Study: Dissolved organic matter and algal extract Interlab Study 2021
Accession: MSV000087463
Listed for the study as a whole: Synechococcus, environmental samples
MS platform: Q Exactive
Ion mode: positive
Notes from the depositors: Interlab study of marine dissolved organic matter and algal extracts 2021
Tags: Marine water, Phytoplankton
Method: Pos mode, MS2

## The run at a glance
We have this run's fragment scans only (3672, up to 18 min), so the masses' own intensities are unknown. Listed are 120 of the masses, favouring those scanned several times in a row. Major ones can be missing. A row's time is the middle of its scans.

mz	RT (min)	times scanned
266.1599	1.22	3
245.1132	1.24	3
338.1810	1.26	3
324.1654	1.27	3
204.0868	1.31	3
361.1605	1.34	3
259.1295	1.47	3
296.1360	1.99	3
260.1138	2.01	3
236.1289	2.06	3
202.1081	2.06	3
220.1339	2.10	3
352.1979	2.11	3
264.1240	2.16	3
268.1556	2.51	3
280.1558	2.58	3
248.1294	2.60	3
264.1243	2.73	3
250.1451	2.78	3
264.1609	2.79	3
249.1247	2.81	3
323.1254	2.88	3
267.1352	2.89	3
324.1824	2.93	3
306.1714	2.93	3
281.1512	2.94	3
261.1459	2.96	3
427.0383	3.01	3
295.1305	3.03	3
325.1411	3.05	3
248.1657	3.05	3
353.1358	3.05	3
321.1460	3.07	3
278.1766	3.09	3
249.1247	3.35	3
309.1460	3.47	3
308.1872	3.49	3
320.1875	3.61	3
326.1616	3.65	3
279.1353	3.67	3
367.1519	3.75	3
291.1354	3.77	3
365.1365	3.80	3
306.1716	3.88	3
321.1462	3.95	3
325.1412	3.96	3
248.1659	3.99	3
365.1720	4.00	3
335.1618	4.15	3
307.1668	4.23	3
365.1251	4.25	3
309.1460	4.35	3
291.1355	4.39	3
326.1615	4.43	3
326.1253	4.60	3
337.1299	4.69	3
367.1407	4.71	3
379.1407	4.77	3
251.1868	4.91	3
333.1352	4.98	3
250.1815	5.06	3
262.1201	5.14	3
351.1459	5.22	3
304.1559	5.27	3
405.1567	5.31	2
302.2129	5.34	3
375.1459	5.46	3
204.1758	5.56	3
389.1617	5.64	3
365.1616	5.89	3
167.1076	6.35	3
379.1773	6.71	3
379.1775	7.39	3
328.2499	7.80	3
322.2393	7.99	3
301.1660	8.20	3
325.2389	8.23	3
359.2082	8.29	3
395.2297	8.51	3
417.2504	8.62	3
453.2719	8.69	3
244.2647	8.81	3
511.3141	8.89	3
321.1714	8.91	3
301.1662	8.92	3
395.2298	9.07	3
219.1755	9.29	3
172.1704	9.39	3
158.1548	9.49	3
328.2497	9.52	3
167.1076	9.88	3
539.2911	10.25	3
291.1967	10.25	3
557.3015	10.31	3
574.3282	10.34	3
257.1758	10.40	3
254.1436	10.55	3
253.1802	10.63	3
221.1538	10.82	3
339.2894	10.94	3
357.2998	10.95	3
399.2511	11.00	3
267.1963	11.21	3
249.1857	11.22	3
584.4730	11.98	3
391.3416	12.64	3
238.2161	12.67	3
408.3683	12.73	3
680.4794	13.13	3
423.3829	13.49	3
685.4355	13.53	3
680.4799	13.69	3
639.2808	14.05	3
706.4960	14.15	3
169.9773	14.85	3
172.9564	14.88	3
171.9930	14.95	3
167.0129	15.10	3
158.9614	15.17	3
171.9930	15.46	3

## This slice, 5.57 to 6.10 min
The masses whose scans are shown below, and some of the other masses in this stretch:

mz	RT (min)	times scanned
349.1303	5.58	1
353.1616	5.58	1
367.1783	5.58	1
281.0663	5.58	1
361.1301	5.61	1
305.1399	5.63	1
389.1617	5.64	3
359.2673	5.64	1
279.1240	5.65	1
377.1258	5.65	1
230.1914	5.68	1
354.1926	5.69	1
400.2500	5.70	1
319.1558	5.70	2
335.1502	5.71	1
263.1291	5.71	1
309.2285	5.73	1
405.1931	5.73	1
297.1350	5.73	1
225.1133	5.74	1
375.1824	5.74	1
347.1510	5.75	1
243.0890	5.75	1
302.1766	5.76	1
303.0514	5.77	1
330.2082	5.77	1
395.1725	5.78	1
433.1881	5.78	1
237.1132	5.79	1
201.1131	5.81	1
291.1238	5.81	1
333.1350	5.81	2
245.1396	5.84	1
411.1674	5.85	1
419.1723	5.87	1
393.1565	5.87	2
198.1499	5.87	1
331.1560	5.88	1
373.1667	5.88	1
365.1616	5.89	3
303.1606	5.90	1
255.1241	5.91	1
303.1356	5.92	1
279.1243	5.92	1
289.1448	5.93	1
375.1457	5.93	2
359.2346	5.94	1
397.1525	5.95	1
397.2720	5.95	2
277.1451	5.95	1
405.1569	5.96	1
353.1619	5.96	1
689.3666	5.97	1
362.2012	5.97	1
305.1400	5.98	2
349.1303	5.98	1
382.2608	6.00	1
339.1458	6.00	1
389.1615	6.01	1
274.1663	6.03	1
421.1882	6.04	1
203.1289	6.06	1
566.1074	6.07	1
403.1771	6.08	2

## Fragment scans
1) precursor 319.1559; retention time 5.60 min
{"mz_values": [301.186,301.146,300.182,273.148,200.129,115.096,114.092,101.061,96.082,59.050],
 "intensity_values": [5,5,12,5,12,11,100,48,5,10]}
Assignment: Ion formula probably C18H23O5+. This scan alone may not settle the call. Some main peaks are unassigned, so the spectrum may be mixed.

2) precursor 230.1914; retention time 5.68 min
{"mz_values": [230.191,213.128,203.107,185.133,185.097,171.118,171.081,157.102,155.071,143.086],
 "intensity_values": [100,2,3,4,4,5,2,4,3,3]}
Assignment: Ion formula probably C16H24N+.

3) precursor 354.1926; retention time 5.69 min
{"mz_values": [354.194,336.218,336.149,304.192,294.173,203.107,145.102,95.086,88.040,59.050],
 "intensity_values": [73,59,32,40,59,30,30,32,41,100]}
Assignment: Ion formula probably C18H28NO6+. Estimated probability 0.72.
Peaks:
  59.050 C3H7O+
  95.086 C7H11+
  145.102 C11H13+
  203.107 C13H15O2+ (C5H13NO4 lost)
  294.173 C16H24NO4+ (C2H4O2 lost)
  354.194 C18H28NO6+ precursor

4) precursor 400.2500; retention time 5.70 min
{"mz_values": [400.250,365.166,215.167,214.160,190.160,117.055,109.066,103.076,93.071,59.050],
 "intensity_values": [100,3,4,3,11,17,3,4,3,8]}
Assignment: Ion formula probably C24H34NO4+. Estimated probability 0.72.
Peaks:
  59.050 C3H7O+
  93.071 C7H9+
  103.076 C5H11O2+
  109.066 C7H9O+
  117.055 C5H9O3+
  190.160 C13H20N+
  214.160 C15H20N+ (C9H14O4 lost)
  215.167 C15H21N+•
  400.250 C24H34NO4+ precursor

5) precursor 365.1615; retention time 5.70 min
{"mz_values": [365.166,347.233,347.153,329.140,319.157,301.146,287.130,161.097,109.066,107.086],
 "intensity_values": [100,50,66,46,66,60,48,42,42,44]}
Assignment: Ion C19H25O7+, likely [M+H]+ of C19H24O7; structure open. Estimated probability 0.96.
Peaks:
  107.086 C8H11+
  109.066 C7H9O+
  161.097 C11H13O+
  287.130 C17H19O4+ (C2H6O3 lost)
  301.146 C18H21O4+ (CH2O2 + H2O lost)
  319.157 C18H23O5+ (CH2O2 lost)
  329.140 C19H21O5+ (2 H2O lost)
  347.153 C19H23O6+ (H2O lost)
  365.166 C19H25O7+ precursor

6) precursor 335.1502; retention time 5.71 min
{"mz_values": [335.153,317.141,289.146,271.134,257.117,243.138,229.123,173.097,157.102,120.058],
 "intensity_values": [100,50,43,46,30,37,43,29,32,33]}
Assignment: Ion C18H23O6+, likely [M+H]+ of C18H22O6; structure open. Estimated probability 0.82.
Peaks:
  120.058 C8H8O+•
  157.102 C12H13+ (C6H10O6 lost)
  173.097 C12H13O+ (C6H10O5 lost)
  229.123 C15H17O2+ (C3H6O4 lost)
  243.138 C16H19O2+ (C2H4O4 lost)
  257.117 C16H17O3+ (C2H6O3 lost)
  271.134 C17H19O3+ (CH2O2 + H2O lost)
  289.146 C17H21O4+ (CH2O2 lost)
  317.141 C18H21O5+ (H2O lost)
  335.153 C18H23O6+ precursor

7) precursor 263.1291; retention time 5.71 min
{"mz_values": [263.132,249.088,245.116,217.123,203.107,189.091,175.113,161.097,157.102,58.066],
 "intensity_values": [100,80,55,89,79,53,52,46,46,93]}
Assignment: Ion C15H19O4+, likely [M+H]+ of C15H18O4; structure open. Estimated probability 0.97.
Peaks:
  157.102 C12H13+ (C3H6O4 lost)
  161.097 C11H13O+ (C4H6O3 lost)
  175.113 C12H15O+ (C3H4O3 lost)
  189.091 C12H13O2+ (C3H6O2 lost)
  203.107 C13H15O2+ (C2H4O2 lost)
  217.123 C14H17O2+ (CH2O2 lost)
  263.132 C15H19O4+ precursor

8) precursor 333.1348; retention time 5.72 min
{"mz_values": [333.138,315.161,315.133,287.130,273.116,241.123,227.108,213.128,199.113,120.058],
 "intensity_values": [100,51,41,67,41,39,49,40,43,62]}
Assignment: Ion C18H21O6+, likely [M+H]+ of C18H20O6; structure open. Estimated probability 0.91.
Peaks:
  120.058 C8H8O+•
  199.113 C14H15O+ (C4H6O5 lost)
  213.128 C15H17O+ (C3H4O5 lost)
  227.108 C15H15O2+ (C3H6O4 lost)
  241.123 C16H17O2+ (C2H4O4 lost)
  287.130 C17H19O4+ (CH2O2 lost)
  333.138 C18H21O6+ precursor

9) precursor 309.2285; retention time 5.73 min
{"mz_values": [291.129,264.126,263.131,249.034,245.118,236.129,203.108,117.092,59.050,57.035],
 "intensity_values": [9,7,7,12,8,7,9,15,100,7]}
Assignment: Ion C15H33O6+, likely [M+H]+ of C15H32O6; structure open. Estimated probability 0.87. Class: Organooxygen compounds.
Peaks:
  57.035 C3H5O+
  59.050 C3H7O+
  117.092 C6H13O2+ (C9H20O4 lost)
Chance of each structure for C15H32O6 [M+H]+:
  PPG (5), CC(O)COC(C)COC(C)COC(C)COC(C)CO, p=24%
  none of these, p=76%

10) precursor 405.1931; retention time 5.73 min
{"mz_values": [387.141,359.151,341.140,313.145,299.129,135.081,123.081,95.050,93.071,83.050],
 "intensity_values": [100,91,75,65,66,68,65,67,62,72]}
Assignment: Ion C22H29O7+, likely [M+H]+ of C22H28O7; structure open. Estimated probability 0.96.
Peaks:
  83.050 C5H7O+
  93.071 C7H9+
  95.050 C6H7O+
  299.129 C18H19O4+ (C4H10O3 lost)
  313.145 C19H21O4+ (C3H8O3 lost)
  341.140 C20H21O5+
  359.151 C20H23O6+ (C2H6O lost)

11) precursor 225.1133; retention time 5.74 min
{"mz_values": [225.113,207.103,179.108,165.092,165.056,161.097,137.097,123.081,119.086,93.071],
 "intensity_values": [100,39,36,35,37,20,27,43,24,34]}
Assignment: Ion formula C12H17O4+; adduct and structure open. Estimated probability 0.99.
Peaks:
  93.071 C7H9+ (C5H8O4 lost)
  119.086 C9H11+ (C3H6O4 lost)
  137.097 C9H13O+ (C3H4O3 lost)
  161.097 C11H13O+ (CH2O2 + H2O lost)
  165.056 C9H9O3+ (C3H8O lost)
  165.092 C10H13O2+ (C2H4O2 lost)
  179.108 C11H15O2+ (CH2O2 lost)
  207.103 C12H15O3+ (H2O lost)
  225.113 C12H17O4+ precursor

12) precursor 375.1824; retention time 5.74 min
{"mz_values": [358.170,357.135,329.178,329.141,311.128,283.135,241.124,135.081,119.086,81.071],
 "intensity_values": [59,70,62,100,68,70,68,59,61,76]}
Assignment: Ion C21H27O6+, likely [M+H]+ of C21H26O6; structure open. Estimated probability 0.93.
Peaks:
  81.071 C6H9+
  119.086 C9H11+
  241.124 C16H17O2+ (C5H10O4 lost)
  283.135 C18H19O3+ (C3H8O3 lost)
  311.128 C19H19O4+
  329.141 C19H21O5+ (C2H6O lost)
  329.178 C20H25O4+ (CH2O2 lost)

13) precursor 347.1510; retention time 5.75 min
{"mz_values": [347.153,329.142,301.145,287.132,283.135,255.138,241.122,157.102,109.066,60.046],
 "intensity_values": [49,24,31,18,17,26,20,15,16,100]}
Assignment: Ion C19H23O6+, likely [M+H]+ of C19H22O6; structure open. Estimated probability 0.97.
Peaks:
  109.066 C7H9O+
  157.102 C12H13+ (C7H10O6 lost)
  255.138 C17H19O2+ (C2H4O4 lost)
  283.135 C18H19O3+ (CH2O2 + H2O lost)
  301.145 C18H21O4+ (CH2O2 lost)
  329.142 C19H21O5+ (H2O lost)
  347.153 C19H23O6+ precursor

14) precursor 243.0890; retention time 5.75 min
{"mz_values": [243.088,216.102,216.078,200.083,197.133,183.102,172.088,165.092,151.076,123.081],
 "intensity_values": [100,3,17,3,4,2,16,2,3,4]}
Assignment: [M+H]+ of C12H10N4O2; best candidate, uncertain: lumichrome, Cc1cc2nc3[nH]c(=O)[nH]c(=O)c3nc2cc1C. Estimated probability 0.62. Class: Pteridines and derivatives.
Peaks:
  172.088 C10H10N3+ (C2HNO2 lost)
  200.083 C11H10N3O+ (HNCO lost)
  216.078 C11H10N3O2+ (HCN lost)
  243.088 C12H11N4O2+ precursor
Chance of each structure for C12H10N4O2 [M+H]+:
  lumichrome, Cc1cc2nc3[nH]c(=O)[nH]c(=O)c3nc2cc1C, p=62%
  7,9-dimethyl-1H-benzo[g]pteridine-2,4-dione, Cc1cc(C)c2nc3[nH]c(=O)[nH]c(=O)c3nc2c1, p=5%
  9,10-dimethylbenzo[g]pteridine-2,4-dione, Cc1cccc2nc3c(=O)[nH]c(=O)nc-3n(C)c12, p=3%
  none of these, p=30%

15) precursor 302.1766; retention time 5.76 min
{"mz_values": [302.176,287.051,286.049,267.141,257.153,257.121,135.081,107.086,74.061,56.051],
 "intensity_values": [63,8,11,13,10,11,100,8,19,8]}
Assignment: Ion formula C18H24NO3+; adduct and structure open. Estimated probability 0.99.
Peaks:
  56.051 C3H6N+
  74.061 C3H8NO+
  107.086 C8H11+ (C10H13NO3 lost)
  267.141 C18H19O2+ (H2O + NH3 lost)
  302.176 C18H24NO3+ precursor

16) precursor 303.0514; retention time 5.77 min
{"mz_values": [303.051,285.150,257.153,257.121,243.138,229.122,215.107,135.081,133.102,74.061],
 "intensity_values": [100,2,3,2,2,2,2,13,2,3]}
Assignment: Fragments with one fitting formula: 74.061 C3H8NO+.

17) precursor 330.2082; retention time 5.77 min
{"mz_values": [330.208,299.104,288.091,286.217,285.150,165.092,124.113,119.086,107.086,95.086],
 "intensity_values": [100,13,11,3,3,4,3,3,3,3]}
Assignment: Ion formula probably C20H28NO3+. Estimated probability 0.80.
Peaks:
  95.086 C7H11+
  107.086 C8H11+
  119.086 C9H11+
  165.092 C10H13O2+ (C10H15NO lost)
  285.150 C18H21O3+ (C2H7N lost)
  286.217 C19H28NO+ (CO2 lost)
  330.208 C20H28NO3+ precursor

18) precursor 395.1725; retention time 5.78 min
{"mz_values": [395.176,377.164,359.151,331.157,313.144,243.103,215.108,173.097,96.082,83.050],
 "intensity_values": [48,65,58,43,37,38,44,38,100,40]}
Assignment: Ion formula probably C20H27O8+. Estimated probability 0.80.
Peaks:
  83.050 C5H7O+
  173.097 C12H13O+
  215.108 C14H15O2+ (C6H12O6 lost)
  243.103 C15H15O3+ (C5H12O5 lost)
  313.144 C19H21O4+
  331.157 C19H23O5+ (CH2O2 + H2O lost)
  359.151 C20H23O6+ (2 H2O lost)
  377.164 C20H25O7+ (H2O lost)
  395.176 C20H27O8+ precursor

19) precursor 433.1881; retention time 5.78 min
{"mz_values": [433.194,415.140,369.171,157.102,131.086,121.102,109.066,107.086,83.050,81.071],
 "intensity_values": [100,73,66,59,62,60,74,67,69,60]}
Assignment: Ion C23H29O8+, likely [M+H]+ of C23H28O8; structure open. Estimated probability 0.90.
Peaks:
  81.071 C6H9+
  83.050 C5H7O+
  107.086 C8H11+
  109.066 C7H9O+
  131.086 C10H11+
  157.102 C12H13+
  369.171 C22H25O5+ (CH2O2 + H2O lost)

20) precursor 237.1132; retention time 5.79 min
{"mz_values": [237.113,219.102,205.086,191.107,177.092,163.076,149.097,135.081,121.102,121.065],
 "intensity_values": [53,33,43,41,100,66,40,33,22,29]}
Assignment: Ion formula C13H17O4+; adduct and structure open. Estimated probability 1.00.
Peaks:
  121.065 C8H9O+ (C5H8O3 lost)
  149.097 C10H13O+ (C3H4O3 lost)
  163.076 C10H11O2+ (C3H6O2 lost)
  177.092 C11H13O2+ (C2H4O2 lost)
  191.107 C12H15O2+ (CH2O2 lost)
  205.086 C12H13O3+ (CH4O lost)
  219.102 C13H15O3+ (H2O lost)
  237.113 C13H17O4+ precursor

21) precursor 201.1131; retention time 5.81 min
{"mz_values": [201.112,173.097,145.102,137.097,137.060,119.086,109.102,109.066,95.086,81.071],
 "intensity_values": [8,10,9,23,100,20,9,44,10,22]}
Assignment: Ion C10H17O4+, likely [M+H]+ of C10H16O4; structure open. Estimated probability 0.72.
Peaks:
  81.071 C6H9+ (C4H8O4 lost)
  95.086 C7H11+ (C3H6O4 lost)
  109.066 C7H9O+ (C3H8O3 lost)
  109.102 C8H13+ (C2H4O4 lost)
  119.086 C9H11+
  137.060 C8H9O2+
  137.097 C9H13O+ (CH2O2 + H2O lost)
  201.112 C10H17O4+ precursor

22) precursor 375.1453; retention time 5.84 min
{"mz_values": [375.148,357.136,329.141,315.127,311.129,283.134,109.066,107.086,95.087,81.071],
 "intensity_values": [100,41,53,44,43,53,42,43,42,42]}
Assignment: Ion C20H23O7+, likely [M+H]+ of C20H22O7; structure open. Estimated probability 0.96.
Peaks:
  81.071 C6H9+
  95.087 C7H11+
  107.086 C8H11+
  109.066 C7H9O+
  283.134 C18H19O3+ (C2H4O4 lost)
  311.129 C19H19O4+ (CH2O2 + H2O lost)
  329.141 C19H21O5+ (CH2O2 lost)
  357.136 C20H21O6+ (H2O lost)
  375.148 C20H23O7+ precursor

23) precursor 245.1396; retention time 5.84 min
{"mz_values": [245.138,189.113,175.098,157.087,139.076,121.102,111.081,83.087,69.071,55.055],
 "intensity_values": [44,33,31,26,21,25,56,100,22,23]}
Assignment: Ion C12H21O5+, likely [M+H]+ of C12H20O5; structure open. Estimated probability 0.82.
Peaks:
  55.055 C4H7+ (C8H14O5 lost)
  69.071 C5H9+ (C7H12O5 lost)
  83.087 C6H11+ (C6H10O5 lost)
  111.081 C7H11O+ (C5H10O4 lost)
  139.076 C8H11O2+ (C4H10O3 lost)
  157.087 C8H13O3+ (C4H8O2 lost)
  175.098 C8H15O4+ (C4H6O lost)
  189.113 C9H17O4+ (C3H4O lost)
  245.138 C12H21O5+ precursor

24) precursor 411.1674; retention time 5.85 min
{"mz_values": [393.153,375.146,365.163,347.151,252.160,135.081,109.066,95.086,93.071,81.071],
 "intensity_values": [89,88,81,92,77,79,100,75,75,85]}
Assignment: Ion C20H27O9+, likely [M+H]+ of C20H26O9; structure open. Estimated probability 0.95.
Peaks:
  81.071 C6H9+
  93.071 C7H9+
  95.086 C7H11+
  109.066 C7H9O+
  347.151 C19H23O6+ (CH2O2 + H2O lost)
  365.163 C19H25O7+ (CH2O2 lost)
  375.146 C20H23O7+ (2 H2O lost)

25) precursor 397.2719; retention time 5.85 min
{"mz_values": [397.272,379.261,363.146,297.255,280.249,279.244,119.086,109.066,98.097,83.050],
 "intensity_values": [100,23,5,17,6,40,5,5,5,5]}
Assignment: Ion formula probably C21H37N2O5+. Estimated probability 0.57.
Peaks:
  83.050 C5H7O+
  98.097 C6H12N+
  109.066 C7H9O+
  119.086 C9H11+
  279.244 C17H31N2O+ (C4H6O4 lost)
  297.255 C17H33N2O2+ (C4H4O3 lost)
  379.261 C21H35N2O4+ (H2O lost)
  397.272 C21H37N2O5+ precursor

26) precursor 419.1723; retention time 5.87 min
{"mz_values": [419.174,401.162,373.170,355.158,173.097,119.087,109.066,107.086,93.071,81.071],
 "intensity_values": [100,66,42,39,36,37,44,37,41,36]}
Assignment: Ion C22H27O8+, likely [M+H]+ of C22H26O8; structure open. Estimated probability 0.71.
Peaks:
  81.071 C6H9+
  93.071 C7H9+
  107.086 C8H11+
  109.066 C7H9O+
  119.087 C9H11+
  173.097 C12H13O+
  355.158 C21H23O5+ (CH2O2 + H2O lost)
  401.162 C22H25O7+ (H2O lost)
  419.174 C22H27O8+ precursor

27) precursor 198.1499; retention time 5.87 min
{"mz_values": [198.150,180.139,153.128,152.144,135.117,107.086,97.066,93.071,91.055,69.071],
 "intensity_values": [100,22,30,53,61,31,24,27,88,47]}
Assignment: Ion formula C11H20NO2+; adduct and structure open. Estimated probability 0.96.
Peaks:
  69.071 C5H9+ (C6H11NO2 lost)
  91.055 C7H7+
  93.071 C7H9+ (C4H11NO2 lost)
  97.066 C6H9O+ (C5H11NO lost)
  107.086 C8H11+ (C3H9NO2 lost)
  135.117 C10H15+ (CH5NO2 lost)
  152.144 C10H18N+ (CH2O2 lost)
  153.128 C10H17O+ (CH3NO lost)
  180.139 C11H18NO+ (H2O lost)
  198.150 C11H20NO2+ precursor

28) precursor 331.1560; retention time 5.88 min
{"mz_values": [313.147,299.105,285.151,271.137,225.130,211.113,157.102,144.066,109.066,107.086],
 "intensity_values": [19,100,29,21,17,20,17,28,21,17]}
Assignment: Mass differences fit H2O to 313.147, CH2O2 to 285.151. Fragments with one fitting formula: 157.102 C12H13+, 109.066 C7H9O+, 107.086 C8H11+.

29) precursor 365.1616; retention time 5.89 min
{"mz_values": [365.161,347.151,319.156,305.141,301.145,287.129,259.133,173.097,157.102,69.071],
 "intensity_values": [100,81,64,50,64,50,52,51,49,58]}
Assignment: Ion C19H25O7+, likely [M+H]+ of C19H24O7; structure open. Estimated probability 0.89.
Peaks:
  69.071 C5H9+
  157.102 C12H13+
  173.097 C12H13O+ (C7H12O6 lost)
  259.133 C16H19O3+ (C3H6O4 lost)
  287.129 C17H19O4+ (C2H6O3 lost)
  301.145 C18H21O4+ (CH2O2 + H2O lost)
  305.141 C17H21O5+ (C2H4O2 lost)
  319.156 C18H23O5+ (CH2O2 lost)
  347.151 C19H23O6+ (H2O lost)
  365.161 C19H25O7+ precursor

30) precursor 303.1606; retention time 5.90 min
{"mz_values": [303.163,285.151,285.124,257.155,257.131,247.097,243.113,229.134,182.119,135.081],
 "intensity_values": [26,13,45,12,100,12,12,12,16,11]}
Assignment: Ion formula probably C18H23O4+.

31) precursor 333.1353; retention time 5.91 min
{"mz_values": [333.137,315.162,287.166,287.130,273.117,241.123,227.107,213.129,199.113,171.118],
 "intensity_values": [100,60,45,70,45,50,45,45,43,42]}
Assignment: Ion formula C18H21O6+; adduct and structure open. Estimated probability 1.00.
Peaks:
  171.118 C13H15+ (C5H6O6 lost)
  199.113 C14H15O+ (C4H6O5 lost)
  213.129 C15H17O+ (C3H4O5 lost)
  227.107 C15H15O2+ (C3H6O4 lost)
  241.123 C16H17O2+ (C2H4O4 lost)
  287.130 C17H19O4+ (CH2O2 lost)
  333.137 C18H21O6+ precursor

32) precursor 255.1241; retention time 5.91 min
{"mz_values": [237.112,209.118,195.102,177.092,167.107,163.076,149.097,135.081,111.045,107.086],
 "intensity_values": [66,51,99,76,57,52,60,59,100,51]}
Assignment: Mass differences fit CH2O2 to 209.118, C2H4O2 to 195.102. Fragments with one fitting formula: 111.045 C6H7O2+, 107.086 C8H11+.

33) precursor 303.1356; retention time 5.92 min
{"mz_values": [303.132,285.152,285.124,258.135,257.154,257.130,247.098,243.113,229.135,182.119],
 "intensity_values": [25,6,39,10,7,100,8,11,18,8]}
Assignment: Ion formula C16H19N2O4+; adduct and structure open. Estimated probability 1.00.
Peaks:
  182.119 C10H16NO2+ (C6H3NO2 lost)
  229.135 C14H17N2O+ (C2H2O3 lost)
  243.113 C14H15N2O2+ (C2H4O2 lost)
  247.098 C14H15O4+ (C2H4N2 lost)
  257.130 C15H17N2O2+ (CH2O2 lost)
  285.124 C16H17N2O3+ (H2O lost)

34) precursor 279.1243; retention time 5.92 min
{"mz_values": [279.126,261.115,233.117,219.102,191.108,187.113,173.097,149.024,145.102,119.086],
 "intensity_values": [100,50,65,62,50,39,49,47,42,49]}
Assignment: Ion C15H19O5+, likely [M+H]+ of C15H18O5; structure open. Estimated probability 0.92.
Peaks:
  119.086 C9H11+ (C6H8O5 lost)
  145.102 C11H13+ (C4H6O5 lost)
  149.024 C8H5O3+ (C7H14O2 lost)
  173.097 C12H13O+ (C3H6O4 lost)
  187.113 C13H15O+ (C2H4O4 lost)
  191.108 C12H15O2+ (C3H4O3 lost)
  219.102 C13H15O3+ (C2H4O2 lost)
  233.117 C14H17O3+ (CH2O2 lost)
  261.115 C15H17O4+ (H2O lost)
  279.126 C15H19O5+ precursor

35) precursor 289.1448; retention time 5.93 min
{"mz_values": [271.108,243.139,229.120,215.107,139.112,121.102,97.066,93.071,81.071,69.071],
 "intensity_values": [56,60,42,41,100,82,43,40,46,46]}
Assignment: Ion formula C17H21O4+; adduct and structure open. Estimated probability 1.00.
Peaks:
  69.071 C5H9+
  81.071 C6H9+
  93.071 C7H9+ (C10H12O4 lost)
  97.066 C6H9O+ (C11H12O3 lost)
  139.112 C9H15O+ (C8H6O3 lost)
  215.107 C14H15O2+ (C3H6O2 lost)
  243.139 C16H19O2+ (CH2O2 lost)

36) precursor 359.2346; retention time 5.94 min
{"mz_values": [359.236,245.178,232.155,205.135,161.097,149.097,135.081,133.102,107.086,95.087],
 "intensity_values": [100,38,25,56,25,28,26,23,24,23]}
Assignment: Ion formula probably C21H31N2O3+. Estimated probability 0.56.
Peaks:
  95.087 C7H11+
  107.086 C8H11+
  149.097 C10H13O+
  161.097 C11H13O+ (C10H18N2O2 lost)
  205.135 C12H17N2O+ (C9H14O2 lost)
  245.178 C16H23NO+•
  359.236 C21H31N2O3+ precursor

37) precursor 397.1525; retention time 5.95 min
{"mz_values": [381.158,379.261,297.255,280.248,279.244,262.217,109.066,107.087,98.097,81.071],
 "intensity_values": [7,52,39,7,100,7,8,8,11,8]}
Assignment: Ion C19H25O9+, likely [M+H]+ of C19H24O9; structure open.

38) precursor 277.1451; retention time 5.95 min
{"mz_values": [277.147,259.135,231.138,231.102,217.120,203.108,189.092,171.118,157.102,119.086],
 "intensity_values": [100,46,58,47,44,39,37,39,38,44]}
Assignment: Ion formula C16H21O4+; adduct and structure open. Estimated probability 0.99.
Peaks:
  119.086 C9H11+ (C7H10O4 lost)
  157.102 C12H13+ (C4H8O4 lost)
  171.118 C13H15+ (C3H6O4 lost)
  189.092 C12H13O2+ (C4H8O2 lost)
  203.108 C13H15O2+ (C3H6O2 lost)
  231.102 C14H15O3+ (C2H6O lost)
  231.138 C15H19O2+ (CH2O2 lost)
  259.135 C16H19O3+ (H2O lost)
  277.147 C16H21O4+ precursor

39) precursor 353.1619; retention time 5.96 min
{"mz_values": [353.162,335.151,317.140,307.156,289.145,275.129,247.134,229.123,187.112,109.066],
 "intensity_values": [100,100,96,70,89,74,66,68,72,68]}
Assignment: Ion C18H25O7+, likely [M+H]+ of C18H24O7; structure open. Estimated probability 0.91.
Peaks:
  109.066 C7H9O+
  187.112 C13H15O+ (C5H10O6 lost)
  229.123 C15H17O2+ (C3H8O5 lost)
  247.134 C15H19O3+ (C3H6O4 lost)
  275.129 C16H19O4+ (C2H6O3 lost)
  289.145 C17H21O4+ (CH2O2 + H2O lost)
  307.156 C17H23O5+ (CH2O2 lost)
  317.140 C18H21O5+ (2 H2O lost)
  335.151 C18H23O6+ (H2O lost)
  353.162 C18H25O7+ precursor
Chance of each structure for C18H24O7 [M+H]+:
  CC1C(=O)OC2CC34C5CC(C(C)(C)C)C3C(O)OC4(C(=O)O5)C21O, p=8%
  C=C(C)C1C2OC(=O)C1C1(O)C3OC3C3(CCC(C)(O)O3)C1(C)C2O, p=6%
  none of these, p=86%

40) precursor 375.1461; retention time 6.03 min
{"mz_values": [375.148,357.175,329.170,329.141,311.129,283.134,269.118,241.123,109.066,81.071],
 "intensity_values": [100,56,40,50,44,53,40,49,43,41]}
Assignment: Comes out with scan 24, and together they fit one molecule, C20H26O9, as [M+H]+ there and [M+H-2H2O]+ here. So this ion is probably C20H23O7+.
Peaks:
  81.071 C6H9+
  109.066 C7H9O+
  241.123 C16H17O2+ (C4H6O5 lost)
  269.118 C17H17O3+ (C3H6O4 lost)
  283.134 C18H19O3+ (C2H4O4 lost)
  311.129 C19H19O4+ (CH2O2 + H2O lost)
  329.141 C19H21O5+ (CH2O2 lost)
  375.148 C20H23O7+ precursor

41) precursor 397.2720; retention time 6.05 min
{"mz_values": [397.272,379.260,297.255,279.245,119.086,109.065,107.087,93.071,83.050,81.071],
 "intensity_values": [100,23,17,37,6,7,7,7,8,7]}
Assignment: Ion formula probably C21H37N2O5+. Estimated probability 0.54.
Peaks:
  81.071 C6H9+
  83.050 C5H7O+
  93.071 C7H9+
  107.087 C8H11+
  109.065 C7H9O+
  119.086 C9H11+
  279.245 C17H31N2O+ (C4H6O4 lost)
  297.255 C17H33N2O2+ (C4H4O3 lost)
  379.260 C21H35N2O4+ (H2O lost)
  397.272 C21H37N2O5+ precursor

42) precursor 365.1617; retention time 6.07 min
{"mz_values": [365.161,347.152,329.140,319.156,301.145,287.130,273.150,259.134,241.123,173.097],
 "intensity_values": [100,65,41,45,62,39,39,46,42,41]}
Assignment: Ion C19H25O7+, likely [M+H]+ of C19H24O7; structure open. Estimated probability 0.84.
Peaks:
  173.097 C12H13O+ (C7H12O6 lost)
  241.123 C16H17O2+ (C3H8O5 lost)
  259.134 C16H19O3+ (C3H6O4 lost)
  273.150 C17H21O3+ (C2H4O4 lost)
  287.130 C17H19O4+ (C2H6O3 lost)
  301.145 C18H21O4+ (CH2O2 + H2O lost)
  319.156 C18H23O5+ (CH2O2 lost)
  329.140 C19H21O5+ (2 H2O lost)
  347.152 C19H23O6+ (H2O lost)
  365.161 C19H25O7+ precursor

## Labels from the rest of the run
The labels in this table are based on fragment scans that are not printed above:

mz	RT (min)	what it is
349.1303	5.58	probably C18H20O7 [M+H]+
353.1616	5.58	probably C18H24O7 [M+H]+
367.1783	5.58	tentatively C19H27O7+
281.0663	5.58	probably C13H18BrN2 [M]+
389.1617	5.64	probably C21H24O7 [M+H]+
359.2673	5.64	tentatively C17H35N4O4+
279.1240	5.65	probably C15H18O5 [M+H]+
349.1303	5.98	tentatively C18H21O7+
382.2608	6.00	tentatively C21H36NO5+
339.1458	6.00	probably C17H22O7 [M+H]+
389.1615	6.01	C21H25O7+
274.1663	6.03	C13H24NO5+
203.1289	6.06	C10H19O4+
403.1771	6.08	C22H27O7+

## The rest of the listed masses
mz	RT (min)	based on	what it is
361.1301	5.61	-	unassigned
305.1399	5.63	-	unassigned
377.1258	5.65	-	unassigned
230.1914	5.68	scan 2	tentatively C16H24N+
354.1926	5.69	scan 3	tentatively C18H28NO6+
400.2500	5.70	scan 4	tentatively C24H34NO4+
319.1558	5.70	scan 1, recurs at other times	tentatively C18H23O5+ (the spectrum may be mixed) (perhaps background, or a peak's tail)
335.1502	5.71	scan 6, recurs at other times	probably C18H22O6 [M+H]+ (perhaps background, or a peak's tail)
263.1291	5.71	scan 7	probably C15H18O4 [M+H]+
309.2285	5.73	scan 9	probably C15H32O6 [M+H]+
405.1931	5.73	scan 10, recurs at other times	probably C22H28O7 [M+H]+ (perhaps background, or a peak's tail)
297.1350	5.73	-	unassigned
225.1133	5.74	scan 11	C12H17O4+
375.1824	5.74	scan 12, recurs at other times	probably C21H26O6 [M+H]+ (perhaps background, or a peak's tail)
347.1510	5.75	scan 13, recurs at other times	probably C19H22O6 [M+H]+ (perhaps background, or a peak's tail)
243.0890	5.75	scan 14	tentatively lumichrome, C12H10N4O2 [M+H]+
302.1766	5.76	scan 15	C18H24NO3+
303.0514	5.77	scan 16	unassigned
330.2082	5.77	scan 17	tentatively C20H28NO3+
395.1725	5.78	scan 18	tentatively C20H27O8+
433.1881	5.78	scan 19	probably C23H28O8 [M+H]+
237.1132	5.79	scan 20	C13H17O4+
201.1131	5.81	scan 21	probably C10H16O4 [M+H]+
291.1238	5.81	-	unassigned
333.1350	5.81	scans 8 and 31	probably C18H20O6 [M+H]+
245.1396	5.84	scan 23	probably C12H20O5 [M+H]+
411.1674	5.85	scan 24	probably C20H26O9 [M+H]+
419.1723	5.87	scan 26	probably C22H26O8 [M+H]+
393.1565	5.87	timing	probably [M+H-H2O]+ of the molecule that gives 411.1674 (C20H26O9)
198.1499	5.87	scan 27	C11H20NO2+
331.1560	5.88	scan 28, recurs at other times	unassigned (perhaps background, or a peak's tail)
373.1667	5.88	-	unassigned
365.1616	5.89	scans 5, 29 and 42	probably C19H24O7 [M+H]+
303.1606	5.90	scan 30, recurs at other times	tentatively C18H23O4+ (perhaps background, or a peak's tail)
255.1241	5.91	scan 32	unassigned
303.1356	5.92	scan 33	C16H19N2O4+
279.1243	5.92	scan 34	probably C15H18O5 [M+H]+
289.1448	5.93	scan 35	C17H21O4+
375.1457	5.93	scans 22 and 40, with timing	probably C20H22O7 [M+H]+, though it may just be [M+Na]+ of the molecule that gives 353.1619 (C18H24O7)
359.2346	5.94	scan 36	tentatively C21H31N2O3+
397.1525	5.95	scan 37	probably C19H24O9 [M+H]+
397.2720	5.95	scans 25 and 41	tentatively C21H37N2O5+
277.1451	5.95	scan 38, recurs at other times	C16H21O4+ (perhaps background, or a peak's tail)
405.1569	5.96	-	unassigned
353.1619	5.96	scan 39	probably C18H24O7 [M+H]+
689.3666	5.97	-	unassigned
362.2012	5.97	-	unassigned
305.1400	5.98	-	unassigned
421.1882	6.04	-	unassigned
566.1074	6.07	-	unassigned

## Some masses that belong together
- At 5.85 min, 2 masses probably come from one molecule, C20H26O9: 411.1674 [M+H]+ and 393.1565 [M+H-H2O]+.